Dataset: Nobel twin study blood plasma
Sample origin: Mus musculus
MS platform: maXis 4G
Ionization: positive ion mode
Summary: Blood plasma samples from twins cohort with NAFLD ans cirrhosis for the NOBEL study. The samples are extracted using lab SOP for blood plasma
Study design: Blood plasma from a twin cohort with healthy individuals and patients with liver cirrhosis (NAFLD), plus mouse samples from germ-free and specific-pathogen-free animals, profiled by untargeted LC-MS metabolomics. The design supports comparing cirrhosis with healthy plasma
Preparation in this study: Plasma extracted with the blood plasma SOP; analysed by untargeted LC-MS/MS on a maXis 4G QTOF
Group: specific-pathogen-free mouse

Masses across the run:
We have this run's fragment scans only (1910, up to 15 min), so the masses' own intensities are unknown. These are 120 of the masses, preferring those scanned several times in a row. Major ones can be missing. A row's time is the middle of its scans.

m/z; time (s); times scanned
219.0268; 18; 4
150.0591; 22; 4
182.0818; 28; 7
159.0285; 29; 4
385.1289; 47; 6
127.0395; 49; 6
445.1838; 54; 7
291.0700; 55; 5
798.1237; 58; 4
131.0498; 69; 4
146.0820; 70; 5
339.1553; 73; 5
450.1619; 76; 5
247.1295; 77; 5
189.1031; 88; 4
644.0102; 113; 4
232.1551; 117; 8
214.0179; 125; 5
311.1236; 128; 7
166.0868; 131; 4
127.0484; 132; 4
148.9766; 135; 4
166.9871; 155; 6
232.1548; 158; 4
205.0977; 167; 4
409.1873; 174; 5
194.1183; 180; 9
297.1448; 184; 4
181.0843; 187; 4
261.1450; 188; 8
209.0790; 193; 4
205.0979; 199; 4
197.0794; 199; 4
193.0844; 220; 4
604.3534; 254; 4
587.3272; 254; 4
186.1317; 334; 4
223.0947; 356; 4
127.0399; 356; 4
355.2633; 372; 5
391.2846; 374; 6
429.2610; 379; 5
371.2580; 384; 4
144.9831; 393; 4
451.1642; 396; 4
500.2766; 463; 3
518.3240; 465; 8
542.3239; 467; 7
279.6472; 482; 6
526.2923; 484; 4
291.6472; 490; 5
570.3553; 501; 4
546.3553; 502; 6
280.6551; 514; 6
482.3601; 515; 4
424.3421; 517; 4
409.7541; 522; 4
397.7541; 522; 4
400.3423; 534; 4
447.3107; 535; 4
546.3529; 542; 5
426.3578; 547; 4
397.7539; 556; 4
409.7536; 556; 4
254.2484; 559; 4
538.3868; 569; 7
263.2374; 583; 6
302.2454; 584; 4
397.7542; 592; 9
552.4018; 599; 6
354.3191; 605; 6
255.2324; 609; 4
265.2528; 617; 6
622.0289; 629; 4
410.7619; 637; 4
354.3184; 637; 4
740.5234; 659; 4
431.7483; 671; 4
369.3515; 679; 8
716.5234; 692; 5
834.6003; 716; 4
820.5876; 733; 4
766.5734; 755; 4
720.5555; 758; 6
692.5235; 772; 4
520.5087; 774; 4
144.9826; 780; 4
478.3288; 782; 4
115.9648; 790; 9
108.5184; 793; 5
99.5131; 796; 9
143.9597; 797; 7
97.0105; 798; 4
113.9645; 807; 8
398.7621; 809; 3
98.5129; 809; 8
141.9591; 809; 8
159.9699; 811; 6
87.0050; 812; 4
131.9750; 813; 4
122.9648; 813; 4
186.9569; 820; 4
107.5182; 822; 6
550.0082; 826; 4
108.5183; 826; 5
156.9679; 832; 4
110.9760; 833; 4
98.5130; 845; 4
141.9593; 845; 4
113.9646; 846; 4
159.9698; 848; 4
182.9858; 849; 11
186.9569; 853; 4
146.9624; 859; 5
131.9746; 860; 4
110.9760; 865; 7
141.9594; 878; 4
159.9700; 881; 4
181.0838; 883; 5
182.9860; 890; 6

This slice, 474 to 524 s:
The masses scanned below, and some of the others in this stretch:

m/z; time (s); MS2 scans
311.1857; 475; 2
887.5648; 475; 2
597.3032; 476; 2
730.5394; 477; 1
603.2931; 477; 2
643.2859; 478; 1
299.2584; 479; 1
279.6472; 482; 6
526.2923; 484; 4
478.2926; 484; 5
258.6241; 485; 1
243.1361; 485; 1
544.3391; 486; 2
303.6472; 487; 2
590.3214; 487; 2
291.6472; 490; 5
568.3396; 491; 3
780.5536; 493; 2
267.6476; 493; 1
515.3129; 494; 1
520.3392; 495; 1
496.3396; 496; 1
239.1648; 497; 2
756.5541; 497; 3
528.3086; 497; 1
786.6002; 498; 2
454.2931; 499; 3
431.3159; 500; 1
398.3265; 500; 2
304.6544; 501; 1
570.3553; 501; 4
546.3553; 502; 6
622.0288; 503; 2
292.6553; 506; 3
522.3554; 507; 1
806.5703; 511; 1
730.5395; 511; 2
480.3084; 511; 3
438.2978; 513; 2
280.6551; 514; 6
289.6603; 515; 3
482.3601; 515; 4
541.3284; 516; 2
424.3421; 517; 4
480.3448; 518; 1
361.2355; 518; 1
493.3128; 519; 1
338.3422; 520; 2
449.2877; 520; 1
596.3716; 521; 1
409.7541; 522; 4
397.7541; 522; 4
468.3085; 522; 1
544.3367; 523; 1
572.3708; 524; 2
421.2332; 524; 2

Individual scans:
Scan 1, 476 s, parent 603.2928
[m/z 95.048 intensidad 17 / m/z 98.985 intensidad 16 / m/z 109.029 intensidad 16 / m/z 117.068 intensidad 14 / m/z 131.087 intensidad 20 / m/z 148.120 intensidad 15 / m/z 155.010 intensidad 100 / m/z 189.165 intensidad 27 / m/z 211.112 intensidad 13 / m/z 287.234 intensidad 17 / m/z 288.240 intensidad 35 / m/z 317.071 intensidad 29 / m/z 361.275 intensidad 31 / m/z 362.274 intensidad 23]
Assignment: Tentative composition C29H48O11P+. This scan alone may not settle the call. Estimated probability 0.72.
Assigned peaks:
  m/z 361.275 C23H37O3+
  m/z 211.112 C15H15O+
  m/z 189.165 C14H21+
  m/z 155.010 C3H8O5P+
  m/z 131.087 C10H11+
  m/z 109.029 C6H5O2+
  m/z 98.985 H4O4P+

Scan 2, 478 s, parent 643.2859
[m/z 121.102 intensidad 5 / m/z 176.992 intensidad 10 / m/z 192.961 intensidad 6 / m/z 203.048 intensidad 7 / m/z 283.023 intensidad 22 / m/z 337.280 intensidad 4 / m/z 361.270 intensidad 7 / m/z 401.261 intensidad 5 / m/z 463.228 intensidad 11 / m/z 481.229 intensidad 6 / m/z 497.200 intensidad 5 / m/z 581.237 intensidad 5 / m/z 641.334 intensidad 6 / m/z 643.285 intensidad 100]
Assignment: Composition C29H49NaO12P+; not identified further. This ion alone may not settle the call.

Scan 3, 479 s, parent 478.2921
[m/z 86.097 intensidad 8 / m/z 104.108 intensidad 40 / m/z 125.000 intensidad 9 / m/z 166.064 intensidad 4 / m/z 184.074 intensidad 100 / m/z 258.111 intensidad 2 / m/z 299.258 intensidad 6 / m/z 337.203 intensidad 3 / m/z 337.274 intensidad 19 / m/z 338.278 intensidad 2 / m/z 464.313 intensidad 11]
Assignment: Composition C23H45NO7P+; not identified further. Estimated probability 1.00. Class: Glycerophospholipids.
Assigned peaks:
  m/z 337.274 C21H37O3+
  m/z 299.258 C18H35O3+
  m/z 184.074 C5H15NO4P+
  m/z 166.064 C5H13NO3P+
  m/z 125.000 C2H6O4P+
  m/z 104.108 C5H14NO+
  m/z 86.097 C5H12N+

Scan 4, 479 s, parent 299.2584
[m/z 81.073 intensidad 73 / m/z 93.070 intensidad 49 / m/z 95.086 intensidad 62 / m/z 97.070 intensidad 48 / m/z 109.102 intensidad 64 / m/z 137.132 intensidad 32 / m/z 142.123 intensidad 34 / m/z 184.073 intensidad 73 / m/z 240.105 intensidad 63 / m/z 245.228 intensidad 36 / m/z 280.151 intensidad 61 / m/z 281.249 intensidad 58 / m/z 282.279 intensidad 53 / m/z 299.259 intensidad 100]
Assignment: Losses from the precursor: H2O to 281.249, 3 H2O to 245.228. Small ions: 109.102 C8H13+, 95.086 C7H11+, 93.070 C7H9+. No formula scored well. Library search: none.

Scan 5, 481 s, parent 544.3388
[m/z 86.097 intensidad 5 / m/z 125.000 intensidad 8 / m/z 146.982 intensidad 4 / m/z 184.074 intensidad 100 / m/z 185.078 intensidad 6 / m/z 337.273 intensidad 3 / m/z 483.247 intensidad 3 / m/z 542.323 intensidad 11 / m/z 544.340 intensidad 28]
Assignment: Tentatively the lipid LPC 20:4 (C28H50NO7P, [M+H]+). Estimated probability 0.52.
Assigned peaks:
  m/z 544.340 C28H51NO7P+ precursor
  m/z 184.074 C5H15NO4P+
  m/z 125.000 C2H6O4P+
  m/z 86.097 C5H12N+

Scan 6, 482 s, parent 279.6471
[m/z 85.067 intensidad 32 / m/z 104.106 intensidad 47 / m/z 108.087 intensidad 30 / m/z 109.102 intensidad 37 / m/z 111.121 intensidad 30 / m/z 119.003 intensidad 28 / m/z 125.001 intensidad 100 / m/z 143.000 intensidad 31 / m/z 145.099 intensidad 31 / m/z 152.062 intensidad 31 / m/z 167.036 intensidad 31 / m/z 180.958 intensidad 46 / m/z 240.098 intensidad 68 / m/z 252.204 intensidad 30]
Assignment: No formula scored well. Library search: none.

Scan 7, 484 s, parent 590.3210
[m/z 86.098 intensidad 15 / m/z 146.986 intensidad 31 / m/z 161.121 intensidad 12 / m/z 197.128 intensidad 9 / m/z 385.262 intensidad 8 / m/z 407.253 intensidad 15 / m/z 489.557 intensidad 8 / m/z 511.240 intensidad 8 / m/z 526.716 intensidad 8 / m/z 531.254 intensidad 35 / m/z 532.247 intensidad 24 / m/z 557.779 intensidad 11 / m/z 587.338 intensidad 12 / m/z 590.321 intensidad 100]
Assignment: Tentative composition C30H50NNaO7P+.

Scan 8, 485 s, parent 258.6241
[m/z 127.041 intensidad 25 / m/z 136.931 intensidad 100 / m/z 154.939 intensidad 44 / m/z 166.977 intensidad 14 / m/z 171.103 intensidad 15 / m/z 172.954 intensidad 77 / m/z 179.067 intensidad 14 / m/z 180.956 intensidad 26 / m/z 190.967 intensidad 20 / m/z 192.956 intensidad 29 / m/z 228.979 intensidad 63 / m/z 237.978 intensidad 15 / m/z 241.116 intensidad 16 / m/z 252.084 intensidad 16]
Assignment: Likely inorganic or metal-containing ion. Estimated probability 0.65.

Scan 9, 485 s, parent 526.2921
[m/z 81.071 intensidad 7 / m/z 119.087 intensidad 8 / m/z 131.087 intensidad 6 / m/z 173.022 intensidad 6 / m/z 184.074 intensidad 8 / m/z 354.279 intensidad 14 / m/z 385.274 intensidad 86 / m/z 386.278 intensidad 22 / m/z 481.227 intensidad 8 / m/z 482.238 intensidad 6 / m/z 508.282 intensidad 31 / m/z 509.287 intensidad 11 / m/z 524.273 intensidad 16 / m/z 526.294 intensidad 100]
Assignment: Composition C27H45NO7P+; not identified further.

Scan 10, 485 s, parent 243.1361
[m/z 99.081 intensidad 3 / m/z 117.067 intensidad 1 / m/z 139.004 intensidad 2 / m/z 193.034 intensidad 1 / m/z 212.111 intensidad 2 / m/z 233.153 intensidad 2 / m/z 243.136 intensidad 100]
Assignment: Tentative composition C9H24O5P+. May be an in-source fragment.

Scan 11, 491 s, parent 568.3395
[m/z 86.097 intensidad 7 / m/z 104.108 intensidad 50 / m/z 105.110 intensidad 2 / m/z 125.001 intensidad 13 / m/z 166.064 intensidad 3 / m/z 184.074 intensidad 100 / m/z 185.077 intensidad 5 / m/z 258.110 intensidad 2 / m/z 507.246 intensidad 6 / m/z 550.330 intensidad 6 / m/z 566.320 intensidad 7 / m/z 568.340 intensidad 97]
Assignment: Lipid: LPC 22:6 (C30H50NO7P, [M+H]+).
Assigned peaks:
  m/z 568.340 C30H51NO7P+ precursor
  m/z 550.330 C30H49NO6P+ (loss of H2O)
  m/z 184.074 C5H15NO4P+
  m/z 125.001 C2H6O4P+
  m/z 104.108 C5H14NO+
  m/z 86.097 C5H12N+

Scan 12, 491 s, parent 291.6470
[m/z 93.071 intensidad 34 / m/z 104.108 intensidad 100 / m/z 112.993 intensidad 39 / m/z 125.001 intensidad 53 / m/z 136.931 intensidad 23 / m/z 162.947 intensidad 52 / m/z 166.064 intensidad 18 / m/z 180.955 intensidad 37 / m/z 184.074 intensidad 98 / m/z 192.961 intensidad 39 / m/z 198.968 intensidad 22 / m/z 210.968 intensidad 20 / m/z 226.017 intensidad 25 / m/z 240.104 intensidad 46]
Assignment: No formula scored well. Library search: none.

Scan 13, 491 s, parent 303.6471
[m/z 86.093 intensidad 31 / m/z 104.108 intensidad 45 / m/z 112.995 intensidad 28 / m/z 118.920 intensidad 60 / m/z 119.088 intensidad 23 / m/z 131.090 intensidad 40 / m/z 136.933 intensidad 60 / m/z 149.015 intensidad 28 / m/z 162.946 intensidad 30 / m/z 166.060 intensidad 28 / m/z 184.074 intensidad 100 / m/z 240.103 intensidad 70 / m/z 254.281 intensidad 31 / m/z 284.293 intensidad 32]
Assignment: No formula scored well. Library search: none.

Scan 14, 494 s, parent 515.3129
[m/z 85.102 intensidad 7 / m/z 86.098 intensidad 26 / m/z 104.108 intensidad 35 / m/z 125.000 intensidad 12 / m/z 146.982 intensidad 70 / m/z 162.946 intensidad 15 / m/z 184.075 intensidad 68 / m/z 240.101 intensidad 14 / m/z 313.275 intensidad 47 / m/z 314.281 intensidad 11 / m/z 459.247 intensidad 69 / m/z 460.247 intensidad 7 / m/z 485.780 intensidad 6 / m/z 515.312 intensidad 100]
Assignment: Small ions: 104.108 C5H14NO+, 85.102 C6H13+. Commonly read as 104.108 (choline), though other structures fit. No formula scored well. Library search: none.

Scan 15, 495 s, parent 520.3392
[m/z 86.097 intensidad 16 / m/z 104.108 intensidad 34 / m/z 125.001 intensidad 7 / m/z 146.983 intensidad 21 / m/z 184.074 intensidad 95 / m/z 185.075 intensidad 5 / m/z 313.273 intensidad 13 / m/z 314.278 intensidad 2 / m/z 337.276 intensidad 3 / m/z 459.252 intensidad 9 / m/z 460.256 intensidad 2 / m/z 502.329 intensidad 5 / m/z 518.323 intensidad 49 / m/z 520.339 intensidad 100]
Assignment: Tentatively the lipid LPC 18:2 (C26H50NO7P, [M+H]+). Estimated probability 0.54.
Assigned peaks:
  m/z 520.339 C26H51NO7P+ precursor
  m/z 502.329 C26H49NO6P+ (loss of H2O)
  m/z 184.074 C5H15NO4P+
  m/z 104.108 C5H14NO+
  m/z 86.097 C5H12N+

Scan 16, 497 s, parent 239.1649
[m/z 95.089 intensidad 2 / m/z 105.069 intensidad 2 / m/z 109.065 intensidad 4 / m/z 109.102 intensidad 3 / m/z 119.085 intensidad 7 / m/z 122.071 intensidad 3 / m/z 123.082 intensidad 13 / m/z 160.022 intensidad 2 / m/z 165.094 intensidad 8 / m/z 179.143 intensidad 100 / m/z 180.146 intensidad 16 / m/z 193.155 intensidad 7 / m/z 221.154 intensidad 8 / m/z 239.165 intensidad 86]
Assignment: Ion C14H23O3+, likely [M+H]+ of C14H22O3; structure open. This scan alone may not settle the call. Estimated probability 0.91.
Assigned peaks:
  m/z 239.165 C14H23O3+ precursor
  m/z 221.154 C14H21O2+ (loss of H2O)
  m/z 179.143 C12H19O+ (loss of C2H4O2)
  m/z 123.082 C8H11O+
  m/z 109.065 C7H9O+
Candidates for C14H22O3 [M+H]+, with the chance of each:
  3,4-Dimethyl-5-pentyl-2-furanpropanoic acid, CCCCCc1oc(CCC(=O)O)c(C)c1C, p=22%
  something else, p=78%

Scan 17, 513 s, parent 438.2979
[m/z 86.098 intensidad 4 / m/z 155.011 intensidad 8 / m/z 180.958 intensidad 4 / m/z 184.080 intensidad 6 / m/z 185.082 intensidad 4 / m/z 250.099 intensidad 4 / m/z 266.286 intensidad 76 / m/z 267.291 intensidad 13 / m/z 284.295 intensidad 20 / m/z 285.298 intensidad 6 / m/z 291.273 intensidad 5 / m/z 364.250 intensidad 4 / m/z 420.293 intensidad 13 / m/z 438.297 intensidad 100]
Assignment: Formula candidates: C21H45NO6P+, score 0.20. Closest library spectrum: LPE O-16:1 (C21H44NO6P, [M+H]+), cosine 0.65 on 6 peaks; too weak to name it.

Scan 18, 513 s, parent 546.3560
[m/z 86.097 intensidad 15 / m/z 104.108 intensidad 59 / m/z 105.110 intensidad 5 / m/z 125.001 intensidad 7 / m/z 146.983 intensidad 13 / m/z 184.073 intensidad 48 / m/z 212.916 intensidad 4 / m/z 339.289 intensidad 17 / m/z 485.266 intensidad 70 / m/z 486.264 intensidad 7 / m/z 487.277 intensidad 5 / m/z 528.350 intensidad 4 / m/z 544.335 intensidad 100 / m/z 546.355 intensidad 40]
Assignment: Composition C26H54NNaO7P+; not identified further. This scan alone may not settle the call.

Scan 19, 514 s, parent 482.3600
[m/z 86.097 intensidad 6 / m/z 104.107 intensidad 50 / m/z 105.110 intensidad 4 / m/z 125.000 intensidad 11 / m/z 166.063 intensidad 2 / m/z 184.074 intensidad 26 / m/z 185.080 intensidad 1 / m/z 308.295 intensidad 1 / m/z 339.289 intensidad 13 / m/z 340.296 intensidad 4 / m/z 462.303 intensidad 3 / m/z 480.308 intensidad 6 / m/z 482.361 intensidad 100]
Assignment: Likely the lipid LPC O-16:0 (C24H52NO6P, [M+H]+). Estimated probability 0.73.
Assigned peaks:
  m/z 482.361 C24H53NO6P+ precursor
  m/z 184.074 C5H15NO4P+
  m/z 166.063 C5H13NO3P+
  m/z 125.000 C2H6O4P+
  m/z 104.107 C5H14NO+
  m/z 86.097 C5H12N+

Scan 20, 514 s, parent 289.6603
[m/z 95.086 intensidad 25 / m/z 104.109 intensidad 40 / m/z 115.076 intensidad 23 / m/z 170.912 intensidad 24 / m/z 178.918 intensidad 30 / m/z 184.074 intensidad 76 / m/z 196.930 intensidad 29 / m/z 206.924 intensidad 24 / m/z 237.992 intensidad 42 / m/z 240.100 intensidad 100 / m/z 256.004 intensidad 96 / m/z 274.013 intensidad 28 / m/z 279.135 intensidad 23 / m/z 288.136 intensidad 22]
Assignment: No formula scored well. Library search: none.

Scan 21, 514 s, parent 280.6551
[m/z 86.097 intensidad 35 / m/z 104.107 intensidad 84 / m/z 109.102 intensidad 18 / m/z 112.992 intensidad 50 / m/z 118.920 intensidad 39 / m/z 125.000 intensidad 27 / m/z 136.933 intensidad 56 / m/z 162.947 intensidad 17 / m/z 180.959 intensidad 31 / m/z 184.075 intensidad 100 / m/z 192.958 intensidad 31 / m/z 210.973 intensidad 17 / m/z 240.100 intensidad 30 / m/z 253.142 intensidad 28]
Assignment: Likely inorganic or metal-containing ion. Estimated probability 0.80.

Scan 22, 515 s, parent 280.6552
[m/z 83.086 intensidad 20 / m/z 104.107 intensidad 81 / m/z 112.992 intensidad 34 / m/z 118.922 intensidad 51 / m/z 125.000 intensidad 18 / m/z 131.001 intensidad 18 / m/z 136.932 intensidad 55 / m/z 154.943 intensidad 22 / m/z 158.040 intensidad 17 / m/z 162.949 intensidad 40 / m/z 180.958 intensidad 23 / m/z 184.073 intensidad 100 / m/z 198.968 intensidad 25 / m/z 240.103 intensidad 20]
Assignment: Likely inorganic or metal-containing ion. Estimated probability 0.80.

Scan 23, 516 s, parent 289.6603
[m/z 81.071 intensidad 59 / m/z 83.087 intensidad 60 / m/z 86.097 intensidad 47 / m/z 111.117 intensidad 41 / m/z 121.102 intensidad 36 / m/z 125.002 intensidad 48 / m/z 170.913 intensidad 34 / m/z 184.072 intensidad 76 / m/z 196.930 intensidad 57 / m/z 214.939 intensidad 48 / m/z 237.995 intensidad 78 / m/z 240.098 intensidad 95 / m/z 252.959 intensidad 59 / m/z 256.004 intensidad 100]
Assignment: Small ions: 86.097 C5H12N+, 81.071 C6H9+. No formula scored well. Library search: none.

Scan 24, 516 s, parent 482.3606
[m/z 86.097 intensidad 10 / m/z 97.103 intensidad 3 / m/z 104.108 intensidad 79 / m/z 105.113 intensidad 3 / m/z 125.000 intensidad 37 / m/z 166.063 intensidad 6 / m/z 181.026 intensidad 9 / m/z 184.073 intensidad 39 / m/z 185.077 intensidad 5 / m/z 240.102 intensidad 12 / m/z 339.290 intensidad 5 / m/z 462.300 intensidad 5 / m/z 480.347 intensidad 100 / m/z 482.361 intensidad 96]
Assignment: Likely the lipid LPC O-16:0 (C24H52NO6P, [M+H]+). Estimated probability 0.73.
Assigned peaks:
  m/z 482.361 C24H53NO6P+ precursor
  m/z 339.290 C21H39O3+
  m/z 184.073 C5H15NO4P+
  m/z 166.063 C5H13NO3P+
  m/z 125.000 C2H6O4P+
  m/z 104.108 C5H14NO+
  m/z 86.097 C5H12N+

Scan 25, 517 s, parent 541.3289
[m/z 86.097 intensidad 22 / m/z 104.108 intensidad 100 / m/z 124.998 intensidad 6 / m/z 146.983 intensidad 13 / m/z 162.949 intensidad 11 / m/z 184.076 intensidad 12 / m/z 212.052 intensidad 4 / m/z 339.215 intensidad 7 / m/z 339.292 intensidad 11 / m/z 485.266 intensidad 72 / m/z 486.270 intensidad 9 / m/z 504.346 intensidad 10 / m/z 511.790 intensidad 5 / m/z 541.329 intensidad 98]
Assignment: Small ions: 104.108 C5H14NO+, 86.097 C5H12N+. Commonly read as 104.108 (choline), though other structures fit. No formula scored well. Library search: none.

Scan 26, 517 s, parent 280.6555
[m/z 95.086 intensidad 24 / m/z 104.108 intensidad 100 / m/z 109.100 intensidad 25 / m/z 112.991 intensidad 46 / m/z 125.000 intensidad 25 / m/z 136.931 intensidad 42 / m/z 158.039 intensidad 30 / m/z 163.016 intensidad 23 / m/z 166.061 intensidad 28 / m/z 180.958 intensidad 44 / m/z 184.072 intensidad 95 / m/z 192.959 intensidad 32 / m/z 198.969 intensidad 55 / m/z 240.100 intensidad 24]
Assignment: Likely inorganic or metal-containing ion. Estimated probability 0.80.

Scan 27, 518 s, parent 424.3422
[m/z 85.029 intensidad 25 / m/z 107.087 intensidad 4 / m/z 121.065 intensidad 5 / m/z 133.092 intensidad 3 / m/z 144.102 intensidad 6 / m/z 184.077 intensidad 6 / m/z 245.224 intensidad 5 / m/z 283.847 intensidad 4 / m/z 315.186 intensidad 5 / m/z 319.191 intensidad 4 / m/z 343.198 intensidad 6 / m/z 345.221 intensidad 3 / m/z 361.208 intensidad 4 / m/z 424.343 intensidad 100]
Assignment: Tentative composition C25H46NO4+.

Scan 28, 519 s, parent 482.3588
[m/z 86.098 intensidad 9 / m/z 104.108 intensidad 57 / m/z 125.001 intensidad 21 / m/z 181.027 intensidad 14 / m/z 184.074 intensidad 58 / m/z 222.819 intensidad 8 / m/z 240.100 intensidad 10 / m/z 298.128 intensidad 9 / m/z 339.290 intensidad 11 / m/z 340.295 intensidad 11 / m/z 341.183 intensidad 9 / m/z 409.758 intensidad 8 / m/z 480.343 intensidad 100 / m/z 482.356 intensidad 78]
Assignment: Small ions: 104.108 C5H14NO+. Commonly read as 104.108 (choline), though other structures fit. No formula scored well. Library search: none.

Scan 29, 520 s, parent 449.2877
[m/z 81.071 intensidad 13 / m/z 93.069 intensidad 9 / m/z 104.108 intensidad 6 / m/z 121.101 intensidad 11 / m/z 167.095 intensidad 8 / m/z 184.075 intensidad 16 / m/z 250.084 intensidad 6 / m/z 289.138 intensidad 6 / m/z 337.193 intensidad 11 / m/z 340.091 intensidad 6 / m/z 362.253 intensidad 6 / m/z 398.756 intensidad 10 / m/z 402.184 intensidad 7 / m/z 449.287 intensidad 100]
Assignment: Small ions: 121.101 C9H13+, 104.108 C5H14NO+, 81.071 C6H9+. Commonly read as 104.108 (choline), though other structures fit. No formula scored well. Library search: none.

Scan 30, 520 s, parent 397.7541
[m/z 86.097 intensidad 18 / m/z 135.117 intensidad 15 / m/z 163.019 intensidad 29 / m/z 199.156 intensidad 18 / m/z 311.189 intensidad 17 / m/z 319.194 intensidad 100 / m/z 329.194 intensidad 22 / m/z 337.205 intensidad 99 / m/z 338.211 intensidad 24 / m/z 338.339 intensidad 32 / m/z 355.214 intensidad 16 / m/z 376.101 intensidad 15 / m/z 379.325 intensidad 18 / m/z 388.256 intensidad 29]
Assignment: Small ions: 135.117 C10H15+, 86.097 C5H12N+. No formula scored well. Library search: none.

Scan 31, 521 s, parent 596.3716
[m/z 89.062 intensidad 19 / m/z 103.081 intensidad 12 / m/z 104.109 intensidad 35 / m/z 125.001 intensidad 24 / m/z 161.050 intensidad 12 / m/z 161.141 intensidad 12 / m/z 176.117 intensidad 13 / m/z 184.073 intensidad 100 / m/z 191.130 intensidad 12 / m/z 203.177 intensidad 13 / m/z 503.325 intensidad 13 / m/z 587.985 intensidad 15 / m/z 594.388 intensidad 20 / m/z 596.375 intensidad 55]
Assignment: Tentatively the lipid LPC 24:6 (C32H54NO7P, [M+H]+).

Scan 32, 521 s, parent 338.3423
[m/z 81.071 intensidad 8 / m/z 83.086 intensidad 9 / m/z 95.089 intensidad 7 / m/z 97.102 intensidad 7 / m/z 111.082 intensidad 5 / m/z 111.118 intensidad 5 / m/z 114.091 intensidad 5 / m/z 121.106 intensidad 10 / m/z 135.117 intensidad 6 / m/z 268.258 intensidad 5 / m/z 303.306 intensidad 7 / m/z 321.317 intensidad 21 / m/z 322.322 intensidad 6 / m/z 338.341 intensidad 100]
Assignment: Likely the lipid FA 22:1 amide (C22H43NO, [M+H]+). Estimated probability 0.76.
Assigned peaks:
  m/z 338.341 C22H44NO+ precursor
  m/z 321.317 C22H41O+ (loss of NH3)
  m/z 303.306 C22H39+ (loss of H2O + NH3)
  m/z 135.117 C10H15+
  m/z 111.118 C8H15+
  m/z 111.082 C7H11O+
  m/z 97.102 C7H13+
  m/z 83.086 C6H11+
  m/z 81.071 C6H9+

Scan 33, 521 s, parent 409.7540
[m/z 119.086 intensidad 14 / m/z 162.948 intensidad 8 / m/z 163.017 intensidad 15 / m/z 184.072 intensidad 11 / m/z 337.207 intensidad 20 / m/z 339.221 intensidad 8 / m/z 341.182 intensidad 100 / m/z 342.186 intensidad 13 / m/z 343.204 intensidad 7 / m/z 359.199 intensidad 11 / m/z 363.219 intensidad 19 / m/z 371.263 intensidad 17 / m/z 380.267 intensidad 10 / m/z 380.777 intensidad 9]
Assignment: Small ions: 119.086 C9H11+. No formula scored well. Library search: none.

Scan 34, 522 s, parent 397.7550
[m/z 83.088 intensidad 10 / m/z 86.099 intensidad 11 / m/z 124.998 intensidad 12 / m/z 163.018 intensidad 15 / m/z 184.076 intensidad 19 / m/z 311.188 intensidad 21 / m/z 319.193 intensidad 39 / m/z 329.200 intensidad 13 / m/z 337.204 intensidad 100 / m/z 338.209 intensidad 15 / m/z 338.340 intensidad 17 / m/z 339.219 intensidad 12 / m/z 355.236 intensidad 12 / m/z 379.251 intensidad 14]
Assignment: No formula scored well. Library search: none.

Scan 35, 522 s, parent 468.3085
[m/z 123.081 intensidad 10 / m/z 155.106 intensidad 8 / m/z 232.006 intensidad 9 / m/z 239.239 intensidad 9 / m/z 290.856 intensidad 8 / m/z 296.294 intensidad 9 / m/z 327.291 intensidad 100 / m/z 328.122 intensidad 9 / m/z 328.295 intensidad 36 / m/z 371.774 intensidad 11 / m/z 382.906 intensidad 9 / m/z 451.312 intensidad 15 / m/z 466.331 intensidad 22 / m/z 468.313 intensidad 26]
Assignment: Level 3: LPE 17:0 | C22H46NO7P | [M+H]+.
Assigned peaks:
  m/z 468.313 C22H47NO7P+ precursor
  m/z 327.291 C20H39O3+
  m/z 123.081 C8H11O+

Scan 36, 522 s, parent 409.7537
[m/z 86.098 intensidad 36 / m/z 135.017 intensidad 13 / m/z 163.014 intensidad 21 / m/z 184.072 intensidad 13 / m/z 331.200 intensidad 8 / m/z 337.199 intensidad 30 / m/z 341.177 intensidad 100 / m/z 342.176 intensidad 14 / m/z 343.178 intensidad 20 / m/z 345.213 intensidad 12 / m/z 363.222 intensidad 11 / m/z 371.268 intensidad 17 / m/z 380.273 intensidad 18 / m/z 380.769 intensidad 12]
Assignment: Small ions: 86.098 C5H12N+. No formula scored well. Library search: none.

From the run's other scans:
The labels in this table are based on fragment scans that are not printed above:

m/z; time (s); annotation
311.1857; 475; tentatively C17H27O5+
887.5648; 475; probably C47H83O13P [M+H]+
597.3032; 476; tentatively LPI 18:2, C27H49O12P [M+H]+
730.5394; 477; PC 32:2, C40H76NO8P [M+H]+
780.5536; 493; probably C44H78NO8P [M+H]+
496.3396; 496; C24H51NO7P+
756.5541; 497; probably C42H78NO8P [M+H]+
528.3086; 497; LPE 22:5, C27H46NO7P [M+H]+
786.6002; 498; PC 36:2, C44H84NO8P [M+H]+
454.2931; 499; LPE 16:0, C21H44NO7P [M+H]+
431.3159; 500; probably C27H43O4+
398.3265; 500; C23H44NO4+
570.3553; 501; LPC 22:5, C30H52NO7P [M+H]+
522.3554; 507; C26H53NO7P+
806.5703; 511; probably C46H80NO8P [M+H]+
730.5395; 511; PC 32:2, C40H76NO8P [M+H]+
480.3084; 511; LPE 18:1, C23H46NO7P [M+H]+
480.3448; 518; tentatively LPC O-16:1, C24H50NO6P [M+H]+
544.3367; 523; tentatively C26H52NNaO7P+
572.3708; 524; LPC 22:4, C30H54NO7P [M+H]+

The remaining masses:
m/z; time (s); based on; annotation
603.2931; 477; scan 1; tentatively C29H48O11P+
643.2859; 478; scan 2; probably C29H49NaO12P+
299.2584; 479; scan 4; not assigned
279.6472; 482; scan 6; not assigned
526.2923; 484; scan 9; probably C27H45NO7P+
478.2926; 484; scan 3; C23H45NO7P+
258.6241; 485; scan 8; probably an inorganic or metal-containing ion
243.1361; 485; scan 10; tentatively C9H24O5P+
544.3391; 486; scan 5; tentatively LPC 20:4, C28H50NO7P [M+H]+
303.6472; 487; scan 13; not assigned
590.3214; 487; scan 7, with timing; probably [M+Na]+ of the molecule that gives 568.3396 (LPC 22:6)
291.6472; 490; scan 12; not assigned
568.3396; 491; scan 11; LPC 22:6, C30H50NO7P [M+H]+
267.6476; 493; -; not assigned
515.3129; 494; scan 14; not assigned
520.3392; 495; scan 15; tentatively LPC 18:2, C26H50NO7P [M+H]+
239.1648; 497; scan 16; probably C14H22O3 [M+H]+
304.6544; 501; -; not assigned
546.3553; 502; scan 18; probably C26H54NNaO7P+
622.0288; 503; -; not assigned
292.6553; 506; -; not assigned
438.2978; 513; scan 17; not assigned
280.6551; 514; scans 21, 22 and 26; probably an inorganic or metal-containing ion
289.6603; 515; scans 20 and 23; not assigned
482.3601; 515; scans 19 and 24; likely LPC O-16:0, C24H52NO6P [M+H]+
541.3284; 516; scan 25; not assigned
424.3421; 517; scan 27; tentatively C25H46NO4+
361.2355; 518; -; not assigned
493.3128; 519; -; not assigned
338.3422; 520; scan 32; likely FA 22:1 amide, C22H43NO [M+H]+, usually a lab contaminant
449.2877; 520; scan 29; not assigned
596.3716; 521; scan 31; tentatively LPC 24:6, C32H54NO7P [M+H]+
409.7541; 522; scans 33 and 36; not assigned
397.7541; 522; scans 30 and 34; not assigned
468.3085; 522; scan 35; LPE 17:0, C22H46NO7P [M+H]+
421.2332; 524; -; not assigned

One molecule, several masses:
- At 491 s, 2 masses probably come from one molecule, LPC 22:6 (C30H50NO7P): 568.3396 [M+H]+ and 590.3214 [M+Na]+.